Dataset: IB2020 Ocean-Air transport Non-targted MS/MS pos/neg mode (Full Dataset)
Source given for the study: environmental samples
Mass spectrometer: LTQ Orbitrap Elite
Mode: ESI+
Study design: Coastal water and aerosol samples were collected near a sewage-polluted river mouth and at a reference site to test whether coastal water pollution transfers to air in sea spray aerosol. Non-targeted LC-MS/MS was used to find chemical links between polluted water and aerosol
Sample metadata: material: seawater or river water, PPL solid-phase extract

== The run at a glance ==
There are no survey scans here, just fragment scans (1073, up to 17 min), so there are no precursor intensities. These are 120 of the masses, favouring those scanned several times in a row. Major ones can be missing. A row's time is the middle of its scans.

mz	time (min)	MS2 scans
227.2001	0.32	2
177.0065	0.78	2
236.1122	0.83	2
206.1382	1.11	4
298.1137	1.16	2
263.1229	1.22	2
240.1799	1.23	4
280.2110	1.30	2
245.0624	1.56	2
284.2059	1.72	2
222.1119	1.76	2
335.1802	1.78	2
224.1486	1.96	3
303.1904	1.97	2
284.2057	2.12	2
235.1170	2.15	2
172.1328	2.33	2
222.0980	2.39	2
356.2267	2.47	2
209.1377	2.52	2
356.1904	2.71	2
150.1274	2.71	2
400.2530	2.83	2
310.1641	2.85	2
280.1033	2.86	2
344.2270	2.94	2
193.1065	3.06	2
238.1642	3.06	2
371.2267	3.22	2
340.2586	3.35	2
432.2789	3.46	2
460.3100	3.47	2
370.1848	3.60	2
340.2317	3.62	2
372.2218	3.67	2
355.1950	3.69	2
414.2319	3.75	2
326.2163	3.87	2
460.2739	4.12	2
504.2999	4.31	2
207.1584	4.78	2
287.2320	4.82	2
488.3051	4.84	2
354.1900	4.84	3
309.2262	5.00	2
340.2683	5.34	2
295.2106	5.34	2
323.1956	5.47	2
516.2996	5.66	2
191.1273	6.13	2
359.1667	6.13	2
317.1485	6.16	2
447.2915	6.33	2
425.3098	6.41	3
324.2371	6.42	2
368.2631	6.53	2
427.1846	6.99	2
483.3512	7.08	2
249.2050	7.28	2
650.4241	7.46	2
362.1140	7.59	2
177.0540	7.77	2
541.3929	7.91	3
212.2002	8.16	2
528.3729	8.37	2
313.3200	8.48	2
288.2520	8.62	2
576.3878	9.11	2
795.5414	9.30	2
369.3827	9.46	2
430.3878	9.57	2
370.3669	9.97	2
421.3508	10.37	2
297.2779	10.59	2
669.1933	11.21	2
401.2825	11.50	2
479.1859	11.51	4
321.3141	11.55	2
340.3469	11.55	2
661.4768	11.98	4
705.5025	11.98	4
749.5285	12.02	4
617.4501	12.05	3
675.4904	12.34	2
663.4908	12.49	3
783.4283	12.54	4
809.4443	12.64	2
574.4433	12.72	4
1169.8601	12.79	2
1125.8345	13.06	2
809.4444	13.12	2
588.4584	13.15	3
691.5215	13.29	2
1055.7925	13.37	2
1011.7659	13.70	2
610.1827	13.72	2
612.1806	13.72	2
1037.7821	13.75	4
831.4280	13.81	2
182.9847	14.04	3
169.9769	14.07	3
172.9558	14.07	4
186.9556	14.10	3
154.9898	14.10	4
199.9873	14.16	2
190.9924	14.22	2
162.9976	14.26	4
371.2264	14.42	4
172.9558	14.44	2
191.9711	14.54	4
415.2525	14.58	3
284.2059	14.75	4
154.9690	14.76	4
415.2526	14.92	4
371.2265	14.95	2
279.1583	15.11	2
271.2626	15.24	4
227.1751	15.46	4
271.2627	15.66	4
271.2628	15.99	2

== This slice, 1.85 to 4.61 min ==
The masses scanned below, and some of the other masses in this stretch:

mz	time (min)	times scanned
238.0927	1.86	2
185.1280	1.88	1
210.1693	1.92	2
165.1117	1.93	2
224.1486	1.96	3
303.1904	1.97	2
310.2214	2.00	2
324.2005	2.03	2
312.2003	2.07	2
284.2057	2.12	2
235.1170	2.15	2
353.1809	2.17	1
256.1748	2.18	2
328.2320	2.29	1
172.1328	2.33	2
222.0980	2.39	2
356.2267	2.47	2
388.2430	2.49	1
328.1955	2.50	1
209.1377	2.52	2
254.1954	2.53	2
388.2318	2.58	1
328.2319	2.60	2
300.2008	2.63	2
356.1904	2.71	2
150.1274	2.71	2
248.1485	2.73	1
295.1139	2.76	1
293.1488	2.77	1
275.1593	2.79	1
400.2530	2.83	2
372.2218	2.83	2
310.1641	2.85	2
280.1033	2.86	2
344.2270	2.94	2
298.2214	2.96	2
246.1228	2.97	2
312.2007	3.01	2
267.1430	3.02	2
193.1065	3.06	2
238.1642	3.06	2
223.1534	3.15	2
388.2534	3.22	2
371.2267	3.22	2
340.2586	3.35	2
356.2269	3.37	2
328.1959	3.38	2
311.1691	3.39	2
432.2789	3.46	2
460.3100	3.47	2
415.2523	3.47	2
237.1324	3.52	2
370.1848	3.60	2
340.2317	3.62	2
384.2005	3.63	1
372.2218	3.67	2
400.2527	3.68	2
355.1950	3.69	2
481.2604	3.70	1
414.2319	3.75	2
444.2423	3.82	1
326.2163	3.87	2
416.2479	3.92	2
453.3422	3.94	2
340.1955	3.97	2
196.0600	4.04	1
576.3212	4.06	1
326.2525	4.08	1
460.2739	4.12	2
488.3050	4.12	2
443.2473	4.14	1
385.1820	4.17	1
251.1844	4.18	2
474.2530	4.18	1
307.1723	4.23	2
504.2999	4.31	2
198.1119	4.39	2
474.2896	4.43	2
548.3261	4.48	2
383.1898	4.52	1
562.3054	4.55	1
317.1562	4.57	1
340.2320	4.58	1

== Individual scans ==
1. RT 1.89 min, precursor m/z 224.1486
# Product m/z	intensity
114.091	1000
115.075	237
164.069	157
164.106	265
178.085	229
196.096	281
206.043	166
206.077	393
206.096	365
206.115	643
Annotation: Formula: undetermined. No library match.

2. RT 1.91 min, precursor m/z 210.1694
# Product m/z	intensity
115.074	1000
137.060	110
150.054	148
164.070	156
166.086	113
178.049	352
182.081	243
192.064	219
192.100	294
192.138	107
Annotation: Ion formula probably C9H24NO4+. Another ion of the same compound would help confirm this.

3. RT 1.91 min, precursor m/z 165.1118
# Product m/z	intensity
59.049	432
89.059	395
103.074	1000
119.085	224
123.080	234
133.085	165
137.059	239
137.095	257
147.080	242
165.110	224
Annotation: Tentatively Triethylene glycol monomethyl ether, COCCOCCOCCO (C7H16O4, [M+H]+). Confidence 0.64.
Possible structures for C7H16O4 [M+H]+ (probability): Triethylene glycol monomethyl ether, COCCOCCOCCO 0.64; 1-[1-(1-methoxyethoxy)ethoxy]ethanol, COC(C)OC(C)OC(C)O 0.03; other 0.33
Fragment ions: 165.110 = C7H17O4+ precursor; 133.085 = C6H13O3+ loss of CH4O; 103.074 = C5H11O2+ loss of C2H6O2; 89.059 = C4H9O2+ loss of C3H8O2; 59.049 = C3H7O+

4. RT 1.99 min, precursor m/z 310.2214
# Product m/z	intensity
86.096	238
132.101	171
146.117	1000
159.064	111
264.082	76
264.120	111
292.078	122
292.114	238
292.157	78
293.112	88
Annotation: Ion formula probably C14H32NO6+. Another ion of the same compound would help confirm this. Confidence 0.58.
Fragment ions: 159.064 = C7H11O4+; 146.117 = C7H16NO2+; 132.101 = C6H14NO2+; 86.096 = C5H12N+

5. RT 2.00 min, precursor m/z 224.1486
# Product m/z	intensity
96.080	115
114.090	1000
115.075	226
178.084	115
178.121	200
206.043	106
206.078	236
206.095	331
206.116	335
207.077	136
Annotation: Formula: undetermined. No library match.

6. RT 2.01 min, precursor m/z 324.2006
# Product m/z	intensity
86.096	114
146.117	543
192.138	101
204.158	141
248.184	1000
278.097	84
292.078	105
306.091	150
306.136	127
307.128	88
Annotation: Fragments with one fitting formula: 146.117 C7H16NO2+, 86.096 C5H12N+. Tentative formulas, best first: C14H30NO7+ 0.43. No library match.

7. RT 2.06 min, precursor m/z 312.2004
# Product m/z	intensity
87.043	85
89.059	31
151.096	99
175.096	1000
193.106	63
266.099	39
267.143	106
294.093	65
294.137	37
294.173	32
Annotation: Ion formula probably C13H30NO7+.

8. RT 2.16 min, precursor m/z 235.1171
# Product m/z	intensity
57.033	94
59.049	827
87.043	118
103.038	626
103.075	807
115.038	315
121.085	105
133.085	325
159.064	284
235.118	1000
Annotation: Losses from the precursor: C5H8O4 to 103.075. Tentative formulas, best first: C10H19O6+ 0.89. The first would be C10H18O6 as [M+H]+. If C10H19O6+: fragment formulas: 159.064 C7H11O4+, 133.085 C6H13O3+, 121.085 C5H13O3+, 115.038 C5H7O3+, 103.075 C5H11O2+, 103.038 C4H7O3+, 87.043 C4H7O2+, 59.049 C3H7O+, 57.033 C3H5O+. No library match.

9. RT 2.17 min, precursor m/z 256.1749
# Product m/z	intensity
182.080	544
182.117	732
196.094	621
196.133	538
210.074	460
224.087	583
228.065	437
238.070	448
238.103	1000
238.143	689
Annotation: Ion formula probably C10H26NO6+. Another ion of the same compound would help confirm this.

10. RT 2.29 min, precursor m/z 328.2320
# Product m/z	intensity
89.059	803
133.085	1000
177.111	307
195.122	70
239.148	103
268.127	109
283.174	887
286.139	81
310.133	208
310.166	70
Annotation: Tentatively CCOCCOCCOCCOCCOCCOCCO (C14H30O7, [M+NH4]+). Confidence 0.59.
Possible structures for C14H30O7 [M+NH4]+ (probability): CCOCCOCCOCCOCCOCCOCCO 0.59; other 0.41
Fragment ions: 283.174 = C12H27O7+ loss of C2H7N; 239.148 = C10H23O6+ loss of C4H11NO; 195.122 = C8H19O5+; 177.111 = C8H17O4+; 133.085 = C6H13O3+; 89.059 = C4H9O2+

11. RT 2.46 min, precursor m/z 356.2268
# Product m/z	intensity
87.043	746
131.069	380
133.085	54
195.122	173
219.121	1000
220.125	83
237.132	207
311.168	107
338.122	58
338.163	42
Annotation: Ion C15H34NO8+, likely [M+NH4]+ of C15H30O8; structure open. This scan alone may not settle the call. Confidence 0.72.
Possible structures for C15H30O8 [M+NH4]+ (probability): COCCOCCOCCOCCOCCOCCC(=O)OC 0.11; other 0.89
Fragment ions: 311.168 = C13H27O8+ loss of C2H7N; 237.132 = C10H21O6+; 195.122 = C8H19O5+; 133.085 = C6H13O3+; 131.069 = C6H11O3+; 87.043 = C4H7O2+

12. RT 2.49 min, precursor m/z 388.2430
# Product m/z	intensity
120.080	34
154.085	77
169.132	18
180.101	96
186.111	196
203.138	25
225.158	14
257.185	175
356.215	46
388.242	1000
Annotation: Composition C18H34N3O6+; not identified further. Confidence 0.99.
Fragment ions: 388.242 = C18H34N3O6+ precursor; 356.215 = C17H30N3O5+ loss of CH4O; 257.185 = C13H25N2O3+; 225.158 = C12H21N2O2+; 203.138 = C9H19N2O3+; 186.111 = C9H16NO3+; 180.101 = C10H14NO2+; 169.132 = C9H17N2O+; 154.085 = C8H12NO2+; 120.080 = C8H10N+

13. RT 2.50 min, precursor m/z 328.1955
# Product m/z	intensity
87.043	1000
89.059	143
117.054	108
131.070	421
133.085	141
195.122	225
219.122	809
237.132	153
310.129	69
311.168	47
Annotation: Ion C13H30NO8+, likely [M+NH4]+ of C13H26O8; structure open. Confidence 0.97.
Fragment ions: 311.168 = C13H27O8+ loss of NH3; 237.132 = C10H21O6+ loss of C3H9NO2; 219.122 = C10H19O5+; 195.122 = C8H19O5+; 133.085 = C6H13O3+; 131.070 = C6H11O3+; 117.054 = C5H9O3+; 89.059 = C4H9O2+; 87.043 = C4H7O2+

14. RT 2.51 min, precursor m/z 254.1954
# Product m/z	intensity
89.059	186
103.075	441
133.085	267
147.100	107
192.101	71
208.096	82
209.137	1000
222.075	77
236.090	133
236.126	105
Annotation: Ion C11H28NO5+, likely [M+NH4]+ of C11H24O5; structure open. Confidence 0.80.
Possible structures for C11H24O5 [M+NH4]+ (probability): 1-[2-[2-(2-ethoxyethoxy)ethoxy]ethoxy]-2-methoxyethane, CCOCCOCCOCCOCCOC 0.15; other 0.85
Fragment ions: 209.137 = C9H21O5+ loss of C2H7N; 133.085 = C6H13O3+; 103.075 = C5H11O2+; 89.059 = C4H9O2+

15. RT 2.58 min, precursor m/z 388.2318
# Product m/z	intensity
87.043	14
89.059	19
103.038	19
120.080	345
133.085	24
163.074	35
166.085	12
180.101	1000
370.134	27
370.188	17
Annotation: Ion formula probably C19H34NO7+. Confidence 0.79.
Fragment ions: 180.101 = C10H14NO2+; 120.080 = C8H10N+

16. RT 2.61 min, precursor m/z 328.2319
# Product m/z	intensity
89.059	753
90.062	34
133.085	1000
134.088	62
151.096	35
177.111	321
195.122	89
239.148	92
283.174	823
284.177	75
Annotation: Tentatively CCOCCOCCOCCOCCOCCOCCO (C14H30O7, [M+NH4]+). Confidence 0.62.
Possible structures for C14H30O7 [M+NH4]+ (probability): CCOCCOCCOCCOCCOCCOCCO 0.62; other 0.38
Fragment ions: 283.174 = C12H27O7+ loss of C2H7N; 239.148 = C10H23O6+ loss of C4H11NO; 195.122 = C8H19O5+; 177.111 = C8H17O4+; 133.085 = C6H13O3+; 89.059 = C4H9O2+

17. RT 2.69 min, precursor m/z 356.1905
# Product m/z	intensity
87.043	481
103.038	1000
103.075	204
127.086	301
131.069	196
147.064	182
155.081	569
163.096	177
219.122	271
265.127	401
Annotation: Ion C14H30NO9+, likely [M+NH4]+ of C14H26O9; structure open. This scan alone may not settle the call. Confidence 0.75.
Possible structures for C14H26O9 [M+NH4]+ (probability): CCOC(=O)COCCOCCOCCOCCOCC(=O)O 0.15; other 0.85
Fragment ions: 265.127 = C11H21O7+ loss of C3H9NO2; 219.122 = C10H19O5+; 163.096 = C7H15O4+; 147.064 = C6H11O4+; 131.069 = C6H11O3+; 103.075 = C5H11O2+; 103.038 = C4H7O3+; 87.043 = C4H7O2+

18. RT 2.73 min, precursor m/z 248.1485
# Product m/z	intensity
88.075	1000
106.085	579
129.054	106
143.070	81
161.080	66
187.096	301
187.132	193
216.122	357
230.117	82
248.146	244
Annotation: Ion C11H22NO5+, likely [M+H]+ of C11H21NO5; structure open. Confidence 0.96.
Possible structures for C11H21NO5 [M+H]+ (probability): 7-[bis(2-hydroxyethyl)amino]-7-oxoheptanoic acid, O=C(O)CCCCCC(=O)N(CCO)CCO 0.08; O=C(O)CCCCCC(=O)OCCNCCO (in silico) 0.06; other 0.86
Fragment ions: 248.146 = C11H22NO5+ precursor; 216.122 = C10H18NO4+ loss of CH4O; 187.132 = C10H19O3+ loss of CH3NO2; 187.096 = C9H15O4+ loss of C2H7NO; 161.080 = C7H13O4+ loss of C4H9NO; 143.070 = C7H11O3+; 129.054 = C6H9O3+; 106.085 = C4H12NO2+; 88.075 = C4H10NO+

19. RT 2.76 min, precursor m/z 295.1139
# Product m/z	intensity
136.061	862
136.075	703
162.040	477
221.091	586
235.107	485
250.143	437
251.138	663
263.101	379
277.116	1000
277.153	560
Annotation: Fragments with one fitting formula: 162.040 C6H4N5O+, 136.075 C8H10NO+, 136.061 C5H6N5+. Possible markers: 136.075 (tyrosine immonium), 136.061 (protonated adenine). Formula: undetermined. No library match.

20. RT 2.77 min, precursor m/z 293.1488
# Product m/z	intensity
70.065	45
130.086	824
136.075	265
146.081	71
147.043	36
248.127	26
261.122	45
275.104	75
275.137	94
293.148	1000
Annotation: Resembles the [M+H]+ spectrum of tyrosyl-proline (NC(Cc1ccc(O)cc1)C(=O)N1CCCC1C(=O)O, m/z 279.1339); the precursor differs by +CH2. Formula C15H20N2O4, [M+H]+. The formula is firmer than the structure.
Fragment ions: 293.148 = C15H21N2O4+ precursor; 248.127 = C14H18NO3+ loss of CH3NO; 147.043 = C9H7O2+; 146.081 = C6H12NO3+; 136.075 = C8H10NO+; 130.086 = C6H12NO2+; 70.065 = C4H8N+

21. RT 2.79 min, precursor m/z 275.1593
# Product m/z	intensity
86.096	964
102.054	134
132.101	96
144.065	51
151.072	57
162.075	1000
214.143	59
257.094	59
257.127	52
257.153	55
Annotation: Ion C12H23N2O5+, likely [M+H]+ of C12H22N2O5; structure open. Confidence 0.96.
Fragment ions: 214.143 = C11H20NO3+ loss of CH3NO2; 162.075 = C6H12NO4+; 144.065 = C6H10NO3+; 132.101 = C6H14NO2+; 102.054 = C4H8NO2+; 86.096 = C5H12N+

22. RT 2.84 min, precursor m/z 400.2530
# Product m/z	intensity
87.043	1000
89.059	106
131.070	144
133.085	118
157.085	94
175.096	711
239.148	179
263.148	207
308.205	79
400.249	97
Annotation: Ion C17H38NO9+, likely [M+NH4]+ of C17H34O9; structure open. Confidence 0.81.
Fragment ions: 400.249 = C17H38NO9+ precursor; 308.205 = C14H30NO6+ loss of C3H8O3; 239.148 = C10H23O6+; 175.096 = C8H15O4+; 157.085 = C8H13O3+; 133.085 = C6H13O3+; 131.070 = C6H11O3+; 89.059 = C4H9O2+; 87.043 = C4H7O2+

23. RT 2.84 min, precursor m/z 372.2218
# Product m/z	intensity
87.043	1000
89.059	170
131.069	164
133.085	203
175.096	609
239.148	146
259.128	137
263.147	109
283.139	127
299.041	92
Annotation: Ion C15H34NO9+, likely [M+NH4]+ of C15H30O9; structure open. Confidence 0.83.
Possible structures for C15H30O9 [M+NH4]+ (probability): O=C(O)CCOCCOCCOCCOCCOCCOCCO 0.33; other 0.67
Fragment ions: 263.147 = C12H23O6+; 239.148 = C10H23O6+; 175.096 = C8H15O4+; 133.085 = C6H13O3+; 131.069 = C6H11O3+; 89.059 = C4H9O2+; 87.043 = C4H7O2+

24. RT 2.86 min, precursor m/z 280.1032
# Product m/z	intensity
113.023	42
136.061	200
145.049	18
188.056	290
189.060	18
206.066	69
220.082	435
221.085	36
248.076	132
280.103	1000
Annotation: Ion C11H14N5O4+, likely [M+H]+ of C11H13N5O4; structure open. Confidence 0.95.
Possible structures for C11H13N5O4 [M+H]+ (probability): COC(=O)CC(Nc1ncnc2nc[nH]c12)C(=O)OC (in silico) 0.17; other 0.83
Fragment ions: 280.103 = C11H14N5O4+ precursor; 248.076 = C10H10N5O3+ loss of CH4O; 220.082 = C9H10N5O2+ loss of C2H4O2; 206.066 = C8H8N5O2+ loss of C3H6O2; 188.056 = C8H6N5O+ loss of C3H8O3; 145.049 = C6H9O4+; 136.061 = C5H6N5+; 113.023 = C5H5O3+

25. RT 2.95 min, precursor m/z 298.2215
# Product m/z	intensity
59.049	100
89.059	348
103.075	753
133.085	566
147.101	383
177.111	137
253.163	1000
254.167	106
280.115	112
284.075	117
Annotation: Ion formula probably C13H32NO6+. Confidence 0.57.
Fragment ions: 253.163 = C11H25O6+ loss of C2H7N; 147.101 = C7H15O3+; 133.085 = C6H13O3+; 103.075 = C5H11O2+; 89.059 = C4H9O2+; 59.049 = C3H7O+

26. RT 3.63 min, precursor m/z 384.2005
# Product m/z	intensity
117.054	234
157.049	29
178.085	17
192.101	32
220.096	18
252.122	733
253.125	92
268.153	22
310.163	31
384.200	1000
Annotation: Composition C19H30NO7+; not identified further. Confidence 0.92.
Fragment ions: 384.200 = C19H30NO7+ precursor; 310.163 = C16H24NO5+ loss of C3H6O2; 252.122 = C13H18NO4+; 192.101 = C11H14NO2+; 117.054 = C5H9O3+

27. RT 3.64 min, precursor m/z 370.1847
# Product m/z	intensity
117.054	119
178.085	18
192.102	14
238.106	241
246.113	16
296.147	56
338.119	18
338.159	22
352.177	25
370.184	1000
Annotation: Ion formula probably C18H28NO7+. Confidence 0.53.
Fragment ions: 370.184 = C18H28NO7+ precursor; 296.147 = C15H22NO5+ loss of C3H6O2; 238.106 = C12H16NO4+; 178.085 = C10H12NO2+; 117.054 = C5H9O3+

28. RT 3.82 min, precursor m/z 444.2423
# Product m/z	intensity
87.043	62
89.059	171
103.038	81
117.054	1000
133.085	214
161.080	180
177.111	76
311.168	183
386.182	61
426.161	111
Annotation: Ion C18H38NO11+, likely [M+NH4]+ of C18H34O11; structure open. Confidence 0.90. Likely class: Carboxylic acids and derivatives.
Possible structures for C18H34O11 [M+NH4]+ (probability): COC(=O)COCCOCCOCCOCCOCCOCCOCC(=O)OC 0.49; O=C(O)CCOCCOCCOCCOCCOCCOCCOCCC(=O)O 0.15; COC(=O)CCOCCOCCOCCOCCOCCOCCOCC(=O)O 0.04; other 0.32
Fragment ions: 311.168 = C13H27O8+; 177.111 = C8H17O4+; 161.080 = C7H13O4+; 133.085 = C6H13O3+; 117.054 = C5H9O3+; 103.038 = C4H7O3+; 89.059 = C4H9O2+; 87.043 = C4H7O2+

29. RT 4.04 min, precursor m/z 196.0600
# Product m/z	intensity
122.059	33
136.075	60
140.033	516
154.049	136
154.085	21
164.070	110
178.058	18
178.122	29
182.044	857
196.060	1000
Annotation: Composition C9H10NO4+; not identified further. Confidence 1.00. Likely class: Pyridines and derivatives.
Fragment ions: 196.060 = C9H10NO4+ precursor; 182.044 = C8H8NO4+ loss of CH2; 154.049 = C7H8NO3+ loss of C2H2O; 140.033 = C6H6NO3+ loss of C3H4O

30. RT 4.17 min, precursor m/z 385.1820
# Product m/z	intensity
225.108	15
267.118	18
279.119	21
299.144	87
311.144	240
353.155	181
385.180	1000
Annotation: Ion formula probably C17H30NaO8+. Confidence 0.74.
Fragment ions: 385.180 = C17H30NaO8+ precursor; 353.155 = C16H26NaO7+ loss of CH4O; 311.144 = C14H24NaO6+ loss of C3H6O2; 299.144 = C13H24NaO6+ loss of C4H6O2; 279.119 = C13H20NaO5+; 267.118 = C12H20NaO5+; 225.108 = C10H18NaO4+

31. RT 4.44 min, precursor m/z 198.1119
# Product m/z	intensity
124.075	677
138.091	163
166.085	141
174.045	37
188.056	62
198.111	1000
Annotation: Ion C10H16NO3+, likely [M+H]+ of C10H15NO3; structure open. Confidence 0.72.
Fragment ions: 198.111 = C10H16NO3+ precursor; 166.085 = C9H12NO2+ loss of CH4O; 138.091 = C8H12NO+ loss of C2H4O2; 124.075 = C7H10NO+ loss of C3H6O2

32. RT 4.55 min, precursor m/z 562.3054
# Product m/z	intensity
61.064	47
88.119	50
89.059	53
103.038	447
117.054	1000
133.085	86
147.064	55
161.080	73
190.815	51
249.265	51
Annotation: Tentatively COC(=O)COCCOCCOCCOCCOCCOCCOCCOCCOCCOCC(=O)O (C23H44O14, [M+NH4]+). Confidence 0.60.
Possible structures for C23H44O14 [M+NH4]+ (probability): COC(=O)COCCOCCOCCOCCOCCOCCOCCOCCOCCOCC(=O)O 0.60; other 0.40
Fragment ions: 161.080 = C7H13O4+; 147.064 = C6H11O4+; 133.085 = C6H13O3+; 117.054 = C5H9O3+; 103.038 = C4H7O3+; 89.059 = C4H9O2+; 61.064 = C3H9O+

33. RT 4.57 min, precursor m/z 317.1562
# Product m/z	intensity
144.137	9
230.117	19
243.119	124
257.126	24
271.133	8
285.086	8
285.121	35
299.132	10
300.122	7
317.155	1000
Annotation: Ion C13H26NaO7+, likely [M+Na]+ of C13H26O7; structure open. Confidence 0.78.
Fragment ions: 317.155 = C13H26NaO7+ precursor; 243.119 = C10H20NaO5+ loss of C3H6O2

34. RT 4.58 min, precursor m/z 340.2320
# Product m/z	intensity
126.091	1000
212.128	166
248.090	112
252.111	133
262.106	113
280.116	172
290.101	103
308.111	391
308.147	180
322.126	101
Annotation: Ion formula probably C15H34NO7+. This spectrum alone may not be enough to confirm it.

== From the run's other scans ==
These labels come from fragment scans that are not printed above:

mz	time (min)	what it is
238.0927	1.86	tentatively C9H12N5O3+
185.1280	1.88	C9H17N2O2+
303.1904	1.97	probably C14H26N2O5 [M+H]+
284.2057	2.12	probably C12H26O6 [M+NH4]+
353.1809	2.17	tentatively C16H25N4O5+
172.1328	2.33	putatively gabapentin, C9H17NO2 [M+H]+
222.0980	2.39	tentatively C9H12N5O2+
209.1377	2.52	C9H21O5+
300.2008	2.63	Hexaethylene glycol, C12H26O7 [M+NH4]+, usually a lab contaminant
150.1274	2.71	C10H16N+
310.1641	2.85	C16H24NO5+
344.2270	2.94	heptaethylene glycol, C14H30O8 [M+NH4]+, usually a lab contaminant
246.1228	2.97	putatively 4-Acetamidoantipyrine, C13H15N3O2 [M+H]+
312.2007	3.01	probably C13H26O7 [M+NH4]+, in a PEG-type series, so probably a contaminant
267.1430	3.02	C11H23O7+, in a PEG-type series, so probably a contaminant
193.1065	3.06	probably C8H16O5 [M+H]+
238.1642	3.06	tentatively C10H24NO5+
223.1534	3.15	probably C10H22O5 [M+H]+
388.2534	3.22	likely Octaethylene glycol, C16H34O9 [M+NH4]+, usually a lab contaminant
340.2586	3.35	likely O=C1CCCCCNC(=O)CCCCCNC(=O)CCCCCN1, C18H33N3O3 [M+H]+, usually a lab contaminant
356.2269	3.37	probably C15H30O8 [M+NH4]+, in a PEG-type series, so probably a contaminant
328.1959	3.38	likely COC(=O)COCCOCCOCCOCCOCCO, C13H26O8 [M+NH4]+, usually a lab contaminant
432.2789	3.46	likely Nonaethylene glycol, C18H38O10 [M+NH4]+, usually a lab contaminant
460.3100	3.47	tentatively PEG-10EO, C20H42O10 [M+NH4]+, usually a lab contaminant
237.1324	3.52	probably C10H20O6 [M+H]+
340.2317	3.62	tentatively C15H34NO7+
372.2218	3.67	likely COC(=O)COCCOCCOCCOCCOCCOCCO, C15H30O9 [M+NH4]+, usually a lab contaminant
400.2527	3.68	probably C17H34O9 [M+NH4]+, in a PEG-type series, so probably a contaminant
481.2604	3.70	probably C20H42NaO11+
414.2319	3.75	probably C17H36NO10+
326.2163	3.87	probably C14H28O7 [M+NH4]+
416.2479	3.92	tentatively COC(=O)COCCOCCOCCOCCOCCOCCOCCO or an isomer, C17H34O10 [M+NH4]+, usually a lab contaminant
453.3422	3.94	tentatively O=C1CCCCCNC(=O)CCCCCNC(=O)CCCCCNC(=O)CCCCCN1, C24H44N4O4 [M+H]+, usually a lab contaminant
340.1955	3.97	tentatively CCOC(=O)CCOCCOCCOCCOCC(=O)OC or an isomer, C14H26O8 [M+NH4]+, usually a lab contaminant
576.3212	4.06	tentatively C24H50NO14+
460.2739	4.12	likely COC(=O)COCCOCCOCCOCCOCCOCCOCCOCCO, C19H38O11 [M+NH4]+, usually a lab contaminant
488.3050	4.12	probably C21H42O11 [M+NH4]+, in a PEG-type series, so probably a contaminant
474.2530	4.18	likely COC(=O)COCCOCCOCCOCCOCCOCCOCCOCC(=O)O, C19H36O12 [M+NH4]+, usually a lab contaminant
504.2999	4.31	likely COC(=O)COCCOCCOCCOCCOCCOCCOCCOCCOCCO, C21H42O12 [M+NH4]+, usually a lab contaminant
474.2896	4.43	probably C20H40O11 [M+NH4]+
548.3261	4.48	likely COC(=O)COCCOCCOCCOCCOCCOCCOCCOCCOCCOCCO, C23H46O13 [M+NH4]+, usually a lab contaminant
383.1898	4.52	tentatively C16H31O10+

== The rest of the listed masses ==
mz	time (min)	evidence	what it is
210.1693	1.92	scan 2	tentatively C9H24NO4+
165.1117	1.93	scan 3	tentatively Triethylene glycol monomethyl ether, C7H16O4 [M+H]+, usually a lab contaminant
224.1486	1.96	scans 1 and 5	unknown
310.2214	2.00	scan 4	tentatively C14H32NO6+
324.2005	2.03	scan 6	unknown
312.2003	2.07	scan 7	tentatively C13H30NO7+, in a PEG-type series, so probably a contaminant
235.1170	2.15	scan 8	unknown
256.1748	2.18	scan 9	tentatively C10H26NO6+, in a PEG-type series, so probably a contaminant
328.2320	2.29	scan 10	tentatively CCOCCOCCOCCOCCOCCOCCO, C14H30O7 [M+NH4]+, usually a lab contaminant
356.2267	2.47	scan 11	probably C15H30O8 [M+NH4]+, in a PEG-type series, so probably a contaminant
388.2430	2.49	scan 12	C18H34N3O6+
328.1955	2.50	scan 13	probably C13H26O8 [M+NH4]+, in a PEG-type series, so probably a contaminant
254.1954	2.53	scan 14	probably C11H24O5 [M+NH4]+
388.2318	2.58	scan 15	tentatively C19H34NO7+
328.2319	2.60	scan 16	tentatively CCOCCOCCOCCOCCOCCOCCO, C14H30O7 [M+NH4]+, usually a lab contaminant
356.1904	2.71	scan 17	probably C14H26O9 [M+NH4]+
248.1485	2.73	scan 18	probably C11H21NO5 [M+H]+
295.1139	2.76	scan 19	unknown
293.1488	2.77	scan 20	probably C15H20N2O4 [M+H]+
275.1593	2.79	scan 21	probably C12H22N2O5 [M+H]+
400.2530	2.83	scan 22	probably C17H34O9 [M+NH4]+, in a PEG-type series, so probably a contaminant
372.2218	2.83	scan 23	probably C15H30O9 [M+NH4]+, in a PEG-type series, so probably a contaminant
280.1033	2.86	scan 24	probably C11H13N5O4 [M+H]+
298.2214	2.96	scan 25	tentatively C13H32NO6+
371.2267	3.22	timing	probably [M+H]+ of the molecule that gives 388.2534 (likely Octaethylene glycol), usually a lab contaminant
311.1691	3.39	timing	probably [M+H]+ of the molecule that gives 328.1959 (likely COC(=O)COCCOCCOCCOCCOCCO), usually a lab contaminant
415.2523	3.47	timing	probably [M+H]+ of the molecule that gives 432.2789 (likely Nonaethylene glycol), usually a lab contaminant
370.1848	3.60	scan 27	tentatively C18H28NO7+
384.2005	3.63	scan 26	C19H30NO7+
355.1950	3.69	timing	probably [M+H]+ of the molecule that gives 372.2218 (likely COC(=O)COCCOCCOCCOCCOCCOCCO), usually a lab contaminant
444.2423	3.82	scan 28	probably C18H34O11 [M+NH4]+
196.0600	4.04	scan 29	C9H10NO4+
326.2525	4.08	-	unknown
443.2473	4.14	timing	probably [M+H]+ of the molecule that gives 460.2739 (likely COC(=O)COCCOCCOCCOCCOCCOCCOCCOCCO), usually a lab contaminant
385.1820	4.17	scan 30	tentatively C17H30NaO8+
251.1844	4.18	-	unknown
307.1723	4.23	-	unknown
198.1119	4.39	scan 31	probably C10H15NO3 [M+H]+
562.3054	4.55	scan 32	tentatively COC(=O)COCCOCCOCCOCCOCCOCCOCCOCCOCCOCC(=O)O, C23H44O14 [M+NH4]+, usually a lab contaminant
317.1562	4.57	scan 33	probably C13H26O7 [M+Na]+
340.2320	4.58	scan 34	tentatively C15H34NO7+

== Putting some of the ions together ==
- At 3.22 min, 2 masses probably come from one molecule, likely Octaethylene glycol (C16H34O9), usually a lab contaminant: 388.2534 [M+NH4]+ and 371.2267 [M+H]+.
- At 3.38 min, 2 masses probably come from one molecule, likely COC(=O)COCCOCCOCCOCCOCCO (C13H26O8), usually a lab contaminant: 328.1959 [M+NH4]+ and 311.1691 [M+H]+.
- At 3.46 min, 2 masses probably come from one molecule, likely Nonaethylene glycol (C18H38O10), usually a lab contaminant: 432.2789 [M+NH4]+ and 415.2523 [M+H]+.
- At 3.67 min, 2 masses probably come from one molecule, likely COC(=O)COCCOCCOCCOCCOCCOCCO (C15H30O9), usually a lab contaminant: 372.2218 [M+NH4]+ and 355.1950 [M+H]+.
- At 4.12 min, 2 masses probably come from one molecule, likely COC(=O)COCCOCCOCCOCCOCCOCCOCCOCCO (C19H38O11), usually a lab contaminant: 460.2739 [M+NH4]+ and 443.2473 [M+H]+.